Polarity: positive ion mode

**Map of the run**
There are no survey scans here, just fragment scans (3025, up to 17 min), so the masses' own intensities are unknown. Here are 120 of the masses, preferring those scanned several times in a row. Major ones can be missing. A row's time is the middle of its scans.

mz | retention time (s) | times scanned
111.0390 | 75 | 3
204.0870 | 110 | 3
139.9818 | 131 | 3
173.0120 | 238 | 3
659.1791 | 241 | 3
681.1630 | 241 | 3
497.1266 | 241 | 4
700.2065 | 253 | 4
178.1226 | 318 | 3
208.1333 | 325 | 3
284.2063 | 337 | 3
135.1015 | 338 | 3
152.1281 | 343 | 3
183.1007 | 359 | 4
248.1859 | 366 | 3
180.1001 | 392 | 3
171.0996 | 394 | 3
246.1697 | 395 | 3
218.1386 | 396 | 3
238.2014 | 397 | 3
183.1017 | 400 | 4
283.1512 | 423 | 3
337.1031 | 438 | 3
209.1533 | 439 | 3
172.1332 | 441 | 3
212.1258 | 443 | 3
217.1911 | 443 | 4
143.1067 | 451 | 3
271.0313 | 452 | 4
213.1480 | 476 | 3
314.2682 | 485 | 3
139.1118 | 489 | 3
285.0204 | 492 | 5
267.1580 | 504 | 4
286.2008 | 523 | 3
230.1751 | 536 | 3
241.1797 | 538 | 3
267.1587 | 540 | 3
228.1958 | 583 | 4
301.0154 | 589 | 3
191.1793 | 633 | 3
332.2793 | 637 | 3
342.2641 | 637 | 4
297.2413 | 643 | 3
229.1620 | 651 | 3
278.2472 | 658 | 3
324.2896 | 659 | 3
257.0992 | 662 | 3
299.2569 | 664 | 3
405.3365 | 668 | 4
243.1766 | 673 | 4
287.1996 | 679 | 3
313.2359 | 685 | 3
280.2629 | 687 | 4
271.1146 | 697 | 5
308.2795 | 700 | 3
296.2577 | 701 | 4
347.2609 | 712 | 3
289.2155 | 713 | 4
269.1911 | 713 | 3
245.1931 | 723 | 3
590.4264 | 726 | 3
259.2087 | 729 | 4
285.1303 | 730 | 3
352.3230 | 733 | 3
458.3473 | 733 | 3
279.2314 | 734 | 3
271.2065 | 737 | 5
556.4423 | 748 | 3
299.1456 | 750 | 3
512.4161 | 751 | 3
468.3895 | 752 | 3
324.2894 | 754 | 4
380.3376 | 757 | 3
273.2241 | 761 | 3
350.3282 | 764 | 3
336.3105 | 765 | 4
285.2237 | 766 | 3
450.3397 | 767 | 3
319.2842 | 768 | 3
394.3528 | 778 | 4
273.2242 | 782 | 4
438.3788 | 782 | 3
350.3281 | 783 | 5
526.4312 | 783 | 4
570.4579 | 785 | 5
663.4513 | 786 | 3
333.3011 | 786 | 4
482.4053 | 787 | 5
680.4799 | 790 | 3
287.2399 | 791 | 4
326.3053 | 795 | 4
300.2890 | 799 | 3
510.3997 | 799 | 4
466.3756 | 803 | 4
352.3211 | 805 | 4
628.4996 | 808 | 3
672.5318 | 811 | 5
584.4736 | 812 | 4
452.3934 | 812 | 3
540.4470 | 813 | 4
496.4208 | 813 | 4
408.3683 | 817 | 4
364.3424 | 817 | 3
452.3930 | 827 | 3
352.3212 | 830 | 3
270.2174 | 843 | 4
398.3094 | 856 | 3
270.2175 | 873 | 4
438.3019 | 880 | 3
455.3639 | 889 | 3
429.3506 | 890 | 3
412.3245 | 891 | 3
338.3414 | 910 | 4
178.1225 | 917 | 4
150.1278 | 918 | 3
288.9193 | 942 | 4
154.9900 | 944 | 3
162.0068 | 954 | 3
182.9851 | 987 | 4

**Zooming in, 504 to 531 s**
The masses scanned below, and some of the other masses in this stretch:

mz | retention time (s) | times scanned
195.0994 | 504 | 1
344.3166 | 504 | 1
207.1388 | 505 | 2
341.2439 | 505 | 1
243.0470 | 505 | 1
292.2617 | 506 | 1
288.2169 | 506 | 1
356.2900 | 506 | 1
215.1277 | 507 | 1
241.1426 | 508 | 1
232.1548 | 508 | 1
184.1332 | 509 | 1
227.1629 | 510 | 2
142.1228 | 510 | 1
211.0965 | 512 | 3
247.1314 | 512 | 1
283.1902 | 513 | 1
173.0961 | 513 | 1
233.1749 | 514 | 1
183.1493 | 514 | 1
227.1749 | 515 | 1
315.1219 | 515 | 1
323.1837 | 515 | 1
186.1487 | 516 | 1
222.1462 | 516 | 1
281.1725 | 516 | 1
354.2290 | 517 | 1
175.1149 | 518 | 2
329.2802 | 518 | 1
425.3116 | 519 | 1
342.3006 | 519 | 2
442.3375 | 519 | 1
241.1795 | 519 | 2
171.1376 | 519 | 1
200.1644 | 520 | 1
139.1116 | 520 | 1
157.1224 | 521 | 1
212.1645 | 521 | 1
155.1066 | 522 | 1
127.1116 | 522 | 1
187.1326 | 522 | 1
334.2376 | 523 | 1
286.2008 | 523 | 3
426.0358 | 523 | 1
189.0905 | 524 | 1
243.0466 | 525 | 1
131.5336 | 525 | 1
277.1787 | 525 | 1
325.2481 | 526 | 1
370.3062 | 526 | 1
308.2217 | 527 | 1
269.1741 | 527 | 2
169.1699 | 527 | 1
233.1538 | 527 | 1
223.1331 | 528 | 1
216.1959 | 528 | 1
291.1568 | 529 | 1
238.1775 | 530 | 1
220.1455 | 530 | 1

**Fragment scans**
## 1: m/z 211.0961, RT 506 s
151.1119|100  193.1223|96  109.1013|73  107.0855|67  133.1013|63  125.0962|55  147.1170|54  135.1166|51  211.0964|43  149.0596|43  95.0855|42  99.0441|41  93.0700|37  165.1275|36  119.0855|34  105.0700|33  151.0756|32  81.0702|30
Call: Ion C11H15O4+, likely [M+H]+ of C11H14O4; structure open.
Peak assignments: 211.0964 = C11H15O4+ precursor; 151.0756 = C9H11O2+ loss of C2H4O2; 149.0596 = C9H9O2+ loss of C2H6O2; 133.1013 = C10H13+ loss of CH2O4; 125.0962 = C8H13O+ loss of C3H2O3; 119.0855 = C9H11+ loss of C2H4O4; 109.1013 = C8H13+ loss of C3H2O4; 107.0855 = C8H11+ loss of C3H4O4; 105.0700 = C8H9+ loss of C3H6O4; 99.0441 = C5H7O2+ loss of C6H8O2; 95.0855 = C7H11+ loss of C4H4O4; 93.0700 = C7H9+ loss of C4H6O4; 81.0702 = C6H9+ loss of C5H6O4

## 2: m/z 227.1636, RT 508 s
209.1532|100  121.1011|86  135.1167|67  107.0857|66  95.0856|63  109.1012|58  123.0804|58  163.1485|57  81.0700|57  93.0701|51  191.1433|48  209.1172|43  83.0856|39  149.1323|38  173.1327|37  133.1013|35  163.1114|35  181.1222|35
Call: Ion formula C13H23O3+; adduct and structure open.
Peak assignments: 209.1532 = C13H21O2+ loss of H2O; 191.1433 = C13H19O+ loss of 2 H2O; 181.1222 = C11H17O2+ loss of C2H6O; 173.1327 = C13H17+ loss of 3 H2O; 163.1485 = C12H19+ loss of CH2O2 + H2O; 163.1114 = C11H15O+; 149.1323 = C11H17+ loss of C2H6O3; 135.1167 = C10H15+ loss of C3H8O3; 133.1013 = C10H13+; 123.0804 = C8H11O+ loss of C5H12O2; 121.1011 = C9H13+ loss of C4H10O3; 109.1012 = C8H13+ loss of C5H10O3; 107.0857 = C8H11+ loss of C5H12O3; 95.0856 = C7H11+ loss of C6H12O3; 93.0701 = C7H9+ loss of C6H14O3; 83.0856 = C6H11+ loss of C7H12O3; 81.0700 = C6H9+ loss of C7H14O3

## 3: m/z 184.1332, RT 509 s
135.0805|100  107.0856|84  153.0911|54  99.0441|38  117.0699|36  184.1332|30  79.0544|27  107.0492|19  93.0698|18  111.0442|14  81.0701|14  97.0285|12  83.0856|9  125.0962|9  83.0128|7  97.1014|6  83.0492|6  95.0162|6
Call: Ion formula C10H18NO2+; adduct and structure open.
Peak assignments: 184.1332 = C10H18NO2+ precursor; 153.0911 = C9H13O2+ loss of CH5N; 135.0805 = C9H11O+; 125.0962 = C8H13O+ loss of C2H5NO; 117.0699 = C9H9+; 111.0442 = C6H7O2+ loss of C4H11N; 107.0856 = C8H11+ loss of C2H7NO2; 107.0492 = C7H7O+; 99.0441 = C5H7O2+ loss of C5H11N; 97.1014 = C7H13+ loss of C3H5NO2; 97.0285 = C5H5O2+ loss of C5H13N; 93.0698 = C7H9+ loss of C3H9NO2; 83.0856 = C6H11+ loss of C4H7NO2; 83.0492 = C5H7O+ loss of C5H11NO; 83.0128 = C4H3O2+ loss of C6H15N; 81.0701 = C6H9+ loss of C4H9NO2; 79.0544 = C6H7+ loss of C4H11NO2

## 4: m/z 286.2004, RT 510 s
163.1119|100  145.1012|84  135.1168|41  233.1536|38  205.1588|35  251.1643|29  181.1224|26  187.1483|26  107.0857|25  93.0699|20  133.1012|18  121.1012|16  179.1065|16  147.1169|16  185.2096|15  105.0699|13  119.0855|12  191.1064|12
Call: Ion C15H28NO4+, likely [M+NH4]+ of C15H24O4; structure open.
Peak assignments: 251.1643 = C15H23O3+ loss of H2O + NH3; 233.1536 = C15H21O2+ loss of 2 H2O + NH3; 205.1588 = C14H21O+; 191.1064 = C12H15O2+; 187.1483 = C14H19+; 181.1224 = C11H17O2+ loss of C4H11NO2; 147.1169 = C11H15+; 145.1012 = C11H13+; 135.1168 = C10H15+ loss of C5H13NO4; 133.1012 = C10H13+; 121.1012 = C9H13+ loss of C6H15NO4; 119.0855 = C9H11+; 107.0857 = C8H11+ loss of C7H17NO4; 105.0699 = C8H9+; 93.0699 = C7H9+ loss of C8H19NO4
Chance of each structure for C15H24O4 [M+NH4]+: Deoxydihydro-artemisinin, CC1CCC2C(C)C(O)OC3OC4(C)CCC1C32O4: 0.07; CC1CCC2C(C)(C)OC3OC4(C)CCC1C32OO4: 0.03; CC1COC2OC3(C)OC24C1CCC(C)C4CC3O: 0.03; not listed: 0.87

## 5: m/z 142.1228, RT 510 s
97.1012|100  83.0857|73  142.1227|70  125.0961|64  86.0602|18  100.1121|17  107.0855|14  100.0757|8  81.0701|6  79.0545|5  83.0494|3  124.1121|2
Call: Ion formula C8H16NO+; adduct and structure open.
Peak assignments: 142.1227 = C8H16NO+ precursor; 125.0961 = C8H13O+ loss of NH3; 107.0855 = C8H11+ loss of H2O + NH3; 100.1121 = C6H14N+ loss of C2H2O; 100.0757 = C5H10NO+ loss of C3H6; 97.1012 = C7H13+ loss of CH3NO; 86.0602 = C4H8NO+ loss of C4H8; 83.0857 = C6H11+ loss of C2H5NO; 81.0701 = C6H9+ loss of C2H7NO; 79.0545 = C6H7+

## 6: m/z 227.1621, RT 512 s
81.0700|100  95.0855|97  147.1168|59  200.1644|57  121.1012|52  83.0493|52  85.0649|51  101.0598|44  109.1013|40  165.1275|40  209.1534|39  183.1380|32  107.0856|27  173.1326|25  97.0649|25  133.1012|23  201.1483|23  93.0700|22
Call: No formula scored well. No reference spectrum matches.

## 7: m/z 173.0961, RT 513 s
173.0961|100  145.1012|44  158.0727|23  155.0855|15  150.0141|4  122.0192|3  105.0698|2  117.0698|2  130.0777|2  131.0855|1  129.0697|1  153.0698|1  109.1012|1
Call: Ion formula C12H13O+; adduct and structure open.
Peak assignments: 173.0961 = C12H13O+ precursor; 158.0727 = C11H10O+•; 155.0855 = C12H11+ loss of H2O; 145.1012 = C11H13+ loss of CO; 117.0698 = C9H9+ loss of C3H4O; 105.0698 = C8H9+ loss of C4H4O

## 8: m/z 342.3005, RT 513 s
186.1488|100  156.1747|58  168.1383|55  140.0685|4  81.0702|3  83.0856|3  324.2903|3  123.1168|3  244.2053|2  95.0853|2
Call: Ion formula C20H40NO3+; adduct and structure open.
Peak assignments: 186.1488 = C10H20NO2+ loss of C10H20O; 168.1383 = C10H18NO+ loss of C10H22O2; 156.1747 = C10H22N+ loss of C10H18O3

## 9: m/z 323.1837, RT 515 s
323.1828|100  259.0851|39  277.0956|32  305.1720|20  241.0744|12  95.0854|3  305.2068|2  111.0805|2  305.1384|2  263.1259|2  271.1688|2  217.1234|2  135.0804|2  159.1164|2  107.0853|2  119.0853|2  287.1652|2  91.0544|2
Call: Mass differences fit H2O to 305.1720. Fragments with one fitting formula: 95.0854 C7H11+. No formula scored well. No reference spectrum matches.

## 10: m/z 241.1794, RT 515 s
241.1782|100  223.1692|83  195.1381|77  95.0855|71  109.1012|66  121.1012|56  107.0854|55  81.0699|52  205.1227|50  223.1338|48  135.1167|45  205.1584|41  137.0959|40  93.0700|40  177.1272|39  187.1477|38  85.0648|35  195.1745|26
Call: Ion C14H25O3+, likely [M+H]+ of C14H24O3; structure open.
Peak assignments: 241.1782 = C14H25O3+ precursor; 223.1692 = C14H23O2+ loss of H2O; 205.1584 = C14H21O+ loss of 2 H2O; 195.1745 = C13H23O+ loss of CH2O2; 195.1381 = C12H19O2+ loss of C2H6O; 187.1477 = C14H19+ loss of 3 H2O; 177.1272 = C12H17O+; 137.0959 = C9H13O+ loss of C5H12O2; 135.1167 = C10H15+ loss of C4H10O3; 121.1012 = C9H13+ loss of C5H12O3; 109.1012 = C8H13+ loss of C6H12O3; 107.0854 = C8H11+ loss of C6H14O3; 95.0855 = C7H11+ loss of C7H14O3; 93.0700 = C7H9+ loss of C7H16O3; 85.0648 = C5H9O+ loss of C9H16O2; 81.0699 = C6H9+ loss of C8H16O3

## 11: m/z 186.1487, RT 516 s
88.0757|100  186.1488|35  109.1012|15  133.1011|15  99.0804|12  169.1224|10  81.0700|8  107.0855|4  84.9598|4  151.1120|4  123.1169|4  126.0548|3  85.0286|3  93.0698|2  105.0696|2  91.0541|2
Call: Ion formula C10H20NO2+; adduct and structure open.
Peak assignments: 186.1488 = C10H20NO2+ precursor; 169.1224 = C10H17O2+ loss of NH3; 133.1011 = C10H13+ loss of 2 H2O + NH3; 109.1012 = C8H13+ loss of C2H7NO2; 107.0855 = C8H11+; 99.0804 = C6H11O+ loss of C4H9NO; 88.0757 = C4H10NO+ loss of C6H10O; 81.0700 = C6H9+ loss of C4H11NO2

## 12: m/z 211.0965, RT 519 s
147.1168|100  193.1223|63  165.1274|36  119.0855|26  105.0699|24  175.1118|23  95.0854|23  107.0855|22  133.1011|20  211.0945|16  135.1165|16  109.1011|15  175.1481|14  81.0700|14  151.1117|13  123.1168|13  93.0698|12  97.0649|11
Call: Ion formula C11H15O4+; adduct and structure open.

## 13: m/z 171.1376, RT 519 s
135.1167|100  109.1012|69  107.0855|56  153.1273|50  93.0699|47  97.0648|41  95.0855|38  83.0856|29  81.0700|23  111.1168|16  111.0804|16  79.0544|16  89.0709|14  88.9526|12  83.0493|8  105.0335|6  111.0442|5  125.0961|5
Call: Ion C10H19O2+, likely [M+H]+ of C10H18O2; structure open.
Peak assignments: 153.1273 = C10H17O+ loss of H2O; 135.1167 = C10H15+ loss of 2 H2O; 125.0961 = C8H13O+ loss of C2H6O; 111.1168 = C8H15+ loss of C2H4O2; 111.0804 = C7H11O+ loss of C3H8O; 109.1012 = C8H13+ loss of C2H6O2; 107.0855 = C8H11+; 97.0648 = C6H9O+ loss of C4H10O; 95.0855 = C7H11+ loss of C3H8O2; 93.0699 = C7H9+; 83.0856 = C6H11+ loss of C4H8O2; 83.0493 = C5H7O+ loss of C5H12O; 81.0700 = C6H9+ loss of C4H10O2; 79.0544 = C6H7+

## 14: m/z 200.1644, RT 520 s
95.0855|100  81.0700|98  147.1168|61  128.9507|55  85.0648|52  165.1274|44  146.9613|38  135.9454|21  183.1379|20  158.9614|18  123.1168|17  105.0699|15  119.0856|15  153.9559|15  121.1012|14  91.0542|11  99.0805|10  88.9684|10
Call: Ion formula C11H22NO2+; adduct and structure open.
Peak assignments: 183.1379 = C11H19O2+ loss of NH3; 165.1274 = C11H17O+ loss of H2O + NH3; 147.1168 = C11H15+ loss of 2 H2O + NH3; 123.1168 = C9H15+ loss of C2H7NO2; 121.1012 = C9H13+; 119.0856 = C9H11+; 105.0699 = C8H9+; 99.0805 = C6H11O+ loss of C5H11NO; 95.0855 = C7H11+ loss of C4H11NO2; 91.0542 = C7H7+; 85.0648 = C5H9O+ loss of C6H13NO; 81.0700 = C6H9+ loss of C5H13NO2

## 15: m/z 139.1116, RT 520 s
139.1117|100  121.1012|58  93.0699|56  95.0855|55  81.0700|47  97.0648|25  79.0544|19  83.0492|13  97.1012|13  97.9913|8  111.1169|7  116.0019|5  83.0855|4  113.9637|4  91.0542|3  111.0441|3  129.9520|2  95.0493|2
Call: Ion formula C9H15O+; adduct and structure open.
Peak assignments: 139.1117 = C9H15O+ precursor; 121.1012 = C9H13+ loss of H2O; 111.1169 = C8H15+ loss of CO; 97.1012 = C7H13+ loss of C2H2O; 97.0648 = C6H9O+ loss of C3H6; 95.0855 = C7H11+ loss of C2H4O; 93.0699 = C7H9+ loss of C2H6O; 91.0542 = C7H7+; 83.0855 = C6H11+ loss of C3H4O; 83.0492 = C5H7O+ loss of C4H8; 81.0700 = C6H9+ loss of C3H6O; 79.0544 = C6H7+ loss of C3H8O

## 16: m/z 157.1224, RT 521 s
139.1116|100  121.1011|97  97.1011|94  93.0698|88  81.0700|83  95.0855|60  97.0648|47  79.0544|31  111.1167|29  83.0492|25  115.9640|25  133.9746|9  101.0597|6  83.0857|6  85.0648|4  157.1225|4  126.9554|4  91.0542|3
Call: Ion C9H17O2+, likely [M+H]+ of C9H16O2; structure open.
Peak assignments: 157.1225 = C9H17O2+ precursor; 139.1116 = C9H15O+ loss of H2O; 121.1011 = C9H13+ loss of 2 H2O; 111.1167 = C8H15+ loss of CH2O2; 101.0597 = C5H9O2+ loss of C4H8; 97.1011 = C7H13+ loss of C2H4O2; 97.0648 = C6H9O+ loss of C3H8O; 95.0855 = C7H11+ loss of C2H6O2; 93.0698 = C7H9+; 83.0857 = C6H11+ loss of C3H6O2; 83.0492 = C5H7O+ loss of C4H10O; 81.0700 = C6H9+ loss of C3H8O2; 79.0544 = C6H7+
Chance of each structure for C9H16O2 [M+H]+: Delta-nonalactone, CCCCC1CCCC(=O)O1: 0.31; -Nonanolactone, CCCCCC1CCC(=O)O1: 0.10; 3-Methyl-4-octanolide, CCCCC1OC(=O)CC1C: 0.03; not listed: 0.56

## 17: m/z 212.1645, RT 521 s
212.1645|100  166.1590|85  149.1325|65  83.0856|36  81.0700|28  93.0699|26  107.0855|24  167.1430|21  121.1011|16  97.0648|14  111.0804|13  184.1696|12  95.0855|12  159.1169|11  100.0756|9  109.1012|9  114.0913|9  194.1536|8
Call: Ion formula C12H22NO2+; adduct and structure open.
Peak assignments: 212.1645 = C12H22NO2+ precursor; 194.1536 = C12H20NO+ loss of H2O; 184.1696 = C11H22NO+ loss of CO; 167.1430 = C11H19O+ loss of CH3NO; 166.1590 = C11H20N+ loss of CH2O2; 159.1169 = C12H15+ loss of 2 H2O + NH3; 149.1325 = C11H17+ loss of CH5NO2; 121.1011 = C9H13+ loss of C3H9NO2; 114.0913 = C6H12NO+ loss of C6H10O; 111.0804 = C7H11O+ loss of C5H11NO; 109.1012 = C8H13+ loss of C4H9NO2; 107.0855 = C8H11+ loss of C4H11NO2; 100.0756 = C5H10NO+ loss of C7H12O; 97.0648 = C6H9O+ loss of C6H13NO; 95.0855 = C7H11+ loss of C5H11NO2; 93.0699 = C7H9+ loss of C5H13NO2; 83.0856 = C6H11+ loss of C6H11NO2; 81.0700 = C6H9+ loss of C6H13NO2

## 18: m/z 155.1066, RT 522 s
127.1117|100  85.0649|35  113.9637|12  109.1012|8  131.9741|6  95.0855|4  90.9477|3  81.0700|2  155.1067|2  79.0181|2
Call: Ion formula C9H15O2+; adduct and structure open.
Peak assignments: 155.1067 = C9H15O2+ precursor; 127.1117 = C8H15O+ loss of CO; 109.1012 = C8H13+ loss of CH2O2; 85.0649 = C5H9O+ loss of C4H6O

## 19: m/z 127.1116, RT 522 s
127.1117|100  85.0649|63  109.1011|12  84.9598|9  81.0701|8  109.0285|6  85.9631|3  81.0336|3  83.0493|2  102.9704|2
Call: Ion formula C8H15O+; adduct and structure open. Possibly formed in the source.
Peak assignments: 127.1117 = C8H15O+ precursor; 109.1011 = C8H13+ loss of H2O; 85.0649 = C5H9O+ loss of C3H6; 81.0701 = C6H9+ loss of C2H6O

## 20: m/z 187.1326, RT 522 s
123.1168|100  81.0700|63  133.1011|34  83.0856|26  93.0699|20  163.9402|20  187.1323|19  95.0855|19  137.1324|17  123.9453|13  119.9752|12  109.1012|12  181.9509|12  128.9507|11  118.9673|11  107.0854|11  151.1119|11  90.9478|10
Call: Ion C10H19O3+, likely [M+H]+ of C10H18O3; structure open.
Peak assignments: 187.1323 = C10H19O3+ precursor; 151.1119 = C10H15O+ loss of 2 H2O; 133.1011 = C10H13+ loss of 3 H2O; 123.1168 = C9H15+ loss of CH2O2 + H2O; 109.1012 = C8H13+ loss of C2H6O3; 107.0854 = C8H11+; 95.0855 = C7H11+ loss of C3H8O3; 93.0699 = C7H9+; 83.0856 = C6H11+ loss of C4H8O3; 81.0700 = C6H9+ loss of C4H10O3

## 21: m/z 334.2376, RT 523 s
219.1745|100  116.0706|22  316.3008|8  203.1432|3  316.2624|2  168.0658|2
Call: Ion C20H32NO3+, likely [M+H]+ of C20H31NO3; structure open. Class: Carboxylic acids and derivatives.
Peak assignments: 219.1745 = C15H23O+ loss of C5H9NO2; 116.0706 = C5H10NO2+
Chance of each structure for C20H31NO3 [M+H]+: CC(C)(C)c1cc(CN2CCCC2C(=O)O)cc(C(C)(C)C)c1O (in silico): 0.22; not listed: 0.78

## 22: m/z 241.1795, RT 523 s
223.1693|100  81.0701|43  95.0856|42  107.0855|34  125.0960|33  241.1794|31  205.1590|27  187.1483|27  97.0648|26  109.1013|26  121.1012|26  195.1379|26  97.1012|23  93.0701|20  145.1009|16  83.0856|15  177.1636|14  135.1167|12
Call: Ion formula C14H25O3+; adduct and structure open.
Peak assignments: 241.1794 = C14H25O3+ precursor; 223.1693 = C14H23O2+ loss of H2O; 205.1590 = C14H21O+ loss of 2 H2O; 195.1379 = C12H19O2+ loss of C2H6O; 187.1483 = C14H19+ loss of 3 H2O; 177.1636 = C13H21+ loss of CH2O2 + H2O; 145.1009 = C11H13+; 135.1167 = C10H15+ loss of C4H10O3; 125.0960 = C8H13O+ loss of C6H12O2; 121.1012 = C9H13+ loss of C5H12O3; 109.1013 = C8H13+ loss of C6H12O3; 107.0855 = C8H11+ loss of C6H14O3; 97.1012 = C7H13+ loss of C7H12O3; 97.0648 = C6H9O+ loss of C8H16O2; 95.0856 = C7H11+ loss of C7H14O3; 93.0701 = C7H9+ loss of C7H16O3; 83.0856 = C6H11+ loss of C8H14O3; 81.0701 = C6H9+ loss of C8H16O3

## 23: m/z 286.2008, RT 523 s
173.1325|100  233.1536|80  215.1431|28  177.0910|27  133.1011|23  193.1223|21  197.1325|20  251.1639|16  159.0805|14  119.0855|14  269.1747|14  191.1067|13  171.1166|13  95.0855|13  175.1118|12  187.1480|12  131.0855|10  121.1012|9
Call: Ion formula C15H28NO4+; adduct and structure open.
Peak assignments: 269.1747 = C15H25O4+ loss of NH3; 251.1639 = C15H23O3+ loss of H2O + NH3; 233.1536 = C15H21O2+ loss of 2 H2O + NH3; 215.1431 = C15H19O+; 197.1325 = C15H17+; 193.1223 = C12H17O2+; 191.1067 = C12H15O2+; 187.1480 = C14H19+; 175.1118 = C12H15O+; 173.1325 = C13H17+; 171.1166 = C13H15+; 133.1011 = C10H13+; 131.0855 = C10H11+; 121.1012 = C9H13+ loss of C6H15NO4; 119.0855 = C9H11+; 95.0855 = C7H11+ loss of C8H17NO4

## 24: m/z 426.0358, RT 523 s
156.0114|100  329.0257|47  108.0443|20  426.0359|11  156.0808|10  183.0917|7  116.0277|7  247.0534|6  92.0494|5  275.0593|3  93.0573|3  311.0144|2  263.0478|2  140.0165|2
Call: Ion C15H16N5O4S3+, likely [M+H]+ of C15H15N5O4S3; structure open.
Peak assignments: 426.0359 = C15H16N5O4S3+ precursor; 329.0257 = C10H11N5O4S2+•; 247.0534 = C12H11N2O2S+ loss of C3H5N3O2S2; 156.0808 = C11H10N+; 156.0114 = C6H6NO2S+; 116.0277 = C3H6N3S+; 108.0443 = C6H6NO+; 92.0494 = C6H6N+
Chance of each structure for C15H15N5O4S3 [M+H]+: Cc1nnc(NS(=O)(=O)c2ccc(NS(=O)(=O)c3ccc(N)cc3)cc2)s1 (in silico): 0.22; not listed: 0.78

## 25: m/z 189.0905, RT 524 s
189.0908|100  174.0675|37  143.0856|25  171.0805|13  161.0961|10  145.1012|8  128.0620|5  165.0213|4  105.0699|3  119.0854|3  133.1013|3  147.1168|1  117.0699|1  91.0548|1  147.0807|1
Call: Ion formula C12H13O2+; adduct and structure open.
Peak assignments: 189.0908 = C12H13O2+ precursor; 174.0675 = C11H10O2+•; 171.0805 = C12H11O+ loss of H2O; 161.0961 = C11H13O+ loss of CO; 145.1012 = C11H13+ loss of CO2; 143.0856 = C11H11+ loss of CH2O2; 133.1013 = C10H13+ loss of C2O2; 128.0620 = C10H8+•; 119.0854 = C9H11+ loss of C3H2O2; 105.0699 = C8H9+ loss of C4H4O2

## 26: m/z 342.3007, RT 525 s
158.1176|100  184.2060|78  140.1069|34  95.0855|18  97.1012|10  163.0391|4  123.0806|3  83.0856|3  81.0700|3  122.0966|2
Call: Ion formula C20H40NO3+; adduct and structure open. A better scan would help confirm this.
Peak assignments: 184.2060 = C12H26N+ loss of C8H14O3; 158.1176 = C8H16NO2+ loss of C12H24O; 140.1069 = C8H14NO+; 97.1012 = C7H13+; 95.0855 = C7H11+

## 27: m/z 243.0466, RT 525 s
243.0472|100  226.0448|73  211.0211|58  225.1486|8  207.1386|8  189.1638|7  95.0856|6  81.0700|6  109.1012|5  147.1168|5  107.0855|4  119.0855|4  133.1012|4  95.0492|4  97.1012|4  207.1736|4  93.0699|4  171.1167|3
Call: Tentative composition C8H12NaO7+. The call may need more than this one scan.
Peak assignments: 243.0472 = C8H12NaO7+ precursor; 211.0211 = C7H8NaO6+ loss of CH4O; 95.0492 = C6H7O+ loss of C2H5NaO6; 81.0700 = C6H9+ loss of C2H3NaO7

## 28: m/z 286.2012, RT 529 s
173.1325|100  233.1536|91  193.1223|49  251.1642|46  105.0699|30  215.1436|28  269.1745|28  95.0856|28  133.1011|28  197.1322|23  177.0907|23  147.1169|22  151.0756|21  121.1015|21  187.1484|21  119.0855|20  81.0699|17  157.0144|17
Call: Ion C15H28NO4+, likely [M+NH4]+ of C15H24O4; structure open.
Peak assignments: 269.1745 = C15H25O4+ loss of NH3; 251.1642 = C15H23O3+ loss of H2O + NH3; 233.1536 = C15H21O2+ loss of 2 H2O + NH3; 215.1436 = C15H19O+; 197.1322 = C15H17+; 193.1223 = C12H17O2+; 187.1484 = C14H19+; 173.1325 = C13H17+; 151.0756 = C9H11O2+; 147.1169 = C11H15+; 133.1011 = C10H13+; 121.1015 = C9H13+ loss of C6H15NO4; 119.0855 = C9H11+; 105.0699 = C8H9+; 95.0856 = C7H11+ loss of C8H17NO4; 81.0699 = C6H9+

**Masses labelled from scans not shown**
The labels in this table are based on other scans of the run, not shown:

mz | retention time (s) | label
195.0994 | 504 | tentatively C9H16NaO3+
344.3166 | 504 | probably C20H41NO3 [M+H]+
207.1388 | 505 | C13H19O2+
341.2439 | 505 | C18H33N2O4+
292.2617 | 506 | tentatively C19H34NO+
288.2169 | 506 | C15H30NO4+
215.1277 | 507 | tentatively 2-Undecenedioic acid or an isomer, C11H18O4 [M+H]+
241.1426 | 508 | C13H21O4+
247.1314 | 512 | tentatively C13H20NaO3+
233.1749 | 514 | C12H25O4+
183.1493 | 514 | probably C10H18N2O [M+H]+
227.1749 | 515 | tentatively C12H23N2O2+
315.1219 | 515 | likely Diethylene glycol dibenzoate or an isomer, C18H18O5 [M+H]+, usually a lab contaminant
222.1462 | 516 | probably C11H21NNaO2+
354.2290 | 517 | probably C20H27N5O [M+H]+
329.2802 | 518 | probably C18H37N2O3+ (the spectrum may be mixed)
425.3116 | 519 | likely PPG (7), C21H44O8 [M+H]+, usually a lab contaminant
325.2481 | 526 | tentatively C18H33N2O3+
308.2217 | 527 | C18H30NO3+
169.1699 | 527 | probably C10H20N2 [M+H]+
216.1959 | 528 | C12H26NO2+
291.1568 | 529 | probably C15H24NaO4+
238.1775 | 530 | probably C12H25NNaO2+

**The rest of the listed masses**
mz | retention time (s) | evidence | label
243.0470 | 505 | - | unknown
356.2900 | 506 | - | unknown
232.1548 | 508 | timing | probably [M+NH4]+ of the molecule that gives 215.1277 (tentatively 2-Undecenedioic acid or an isomer)
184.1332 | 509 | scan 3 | C10H18NO2+
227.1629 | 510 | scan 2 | C13H23O3+
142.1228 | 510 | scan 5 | C8H16NO+
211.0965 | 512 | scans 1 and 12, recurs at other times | probably C11H14O4 [M+H]+ (perhaps background, or a peak's tail)
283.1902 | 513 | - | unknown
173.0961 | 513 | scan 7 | C12H13O+
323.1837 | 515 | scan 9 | unknown
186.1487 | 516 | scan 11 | C10H20NO2+
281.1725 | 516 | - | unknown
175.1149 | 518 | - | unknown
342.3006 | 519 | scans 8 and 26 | C20H40NO3+
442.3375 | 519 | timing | probably [M+NH4]+ of the molecule that gives 425.3116 (likely PPG (7)), usually a lab contaminant
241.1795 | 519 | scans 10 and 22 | probably C14H24O3 [M+H]+
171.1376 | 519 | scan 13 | probably C10H18O2 [M+H]+
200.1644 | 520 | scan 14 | C11H22NO2+
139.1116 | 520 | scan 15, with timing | probably [M+H-H2O]+ of the molecule that gives 157.1224 (C9H16O2)
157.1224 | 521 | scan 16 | probably C9H16O2 [M+H]+
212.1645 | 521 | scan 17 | C12H22NO2+
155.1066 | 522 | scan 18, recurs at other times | C9H15O2+ (perhaps background, or a peak's tail)
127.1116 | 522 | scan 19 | C8H15O+
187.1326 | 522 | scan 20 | probably C10H18O3 [M+H]+
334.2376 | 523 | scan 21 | probably C20H31NO3 [M+H]+
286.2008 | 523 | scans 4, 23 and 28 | probably C15H24O4 [M+NH4]+
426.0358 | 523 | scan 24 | probably C15H15N5O4S3 [M+H]+
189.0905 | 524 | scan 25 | C12H13O2+
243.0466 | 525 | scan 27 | tentatively C8H12NaO7+
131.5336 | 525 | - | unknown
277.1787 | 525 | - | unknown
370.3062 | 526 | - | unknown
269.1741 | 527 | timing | probably [M+H]+ of the molecule that gives 286.2008 (C15H24O4)
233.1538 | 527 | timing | probably [M+H-2H2O]+ of the molecule that gives 286.2008 (C15H24O4)
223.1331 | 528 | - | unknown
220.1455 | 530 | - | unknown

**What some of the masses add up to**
- At 507 s, 2 masses probably come from one molecule, tentatively 2-Undecenedioic acid or an isomer (C11H18O4): 215.1277 [M+H]+ and 232.1548 [M+NH4]+.
- At 519 s, 2 masses probably come from one molecule, likely PPG (7) (C21H44O8), usually a lab contaminant: 425.3116 [M+H]+ and 442.3375 [M+NH4]+.
- At 521 s, 2 masses probably come from one molecule, C9H16O2: 157.1224 [M+H]+ and 139.1116 [M+H-H2O]+.
- At 523 s, 3 masses probably come from one molecule, C15H24O4: 286.2008 [M+NH4]+, 269.1741 [M+H]+ and 233.1538 [M+H-2H2O]+.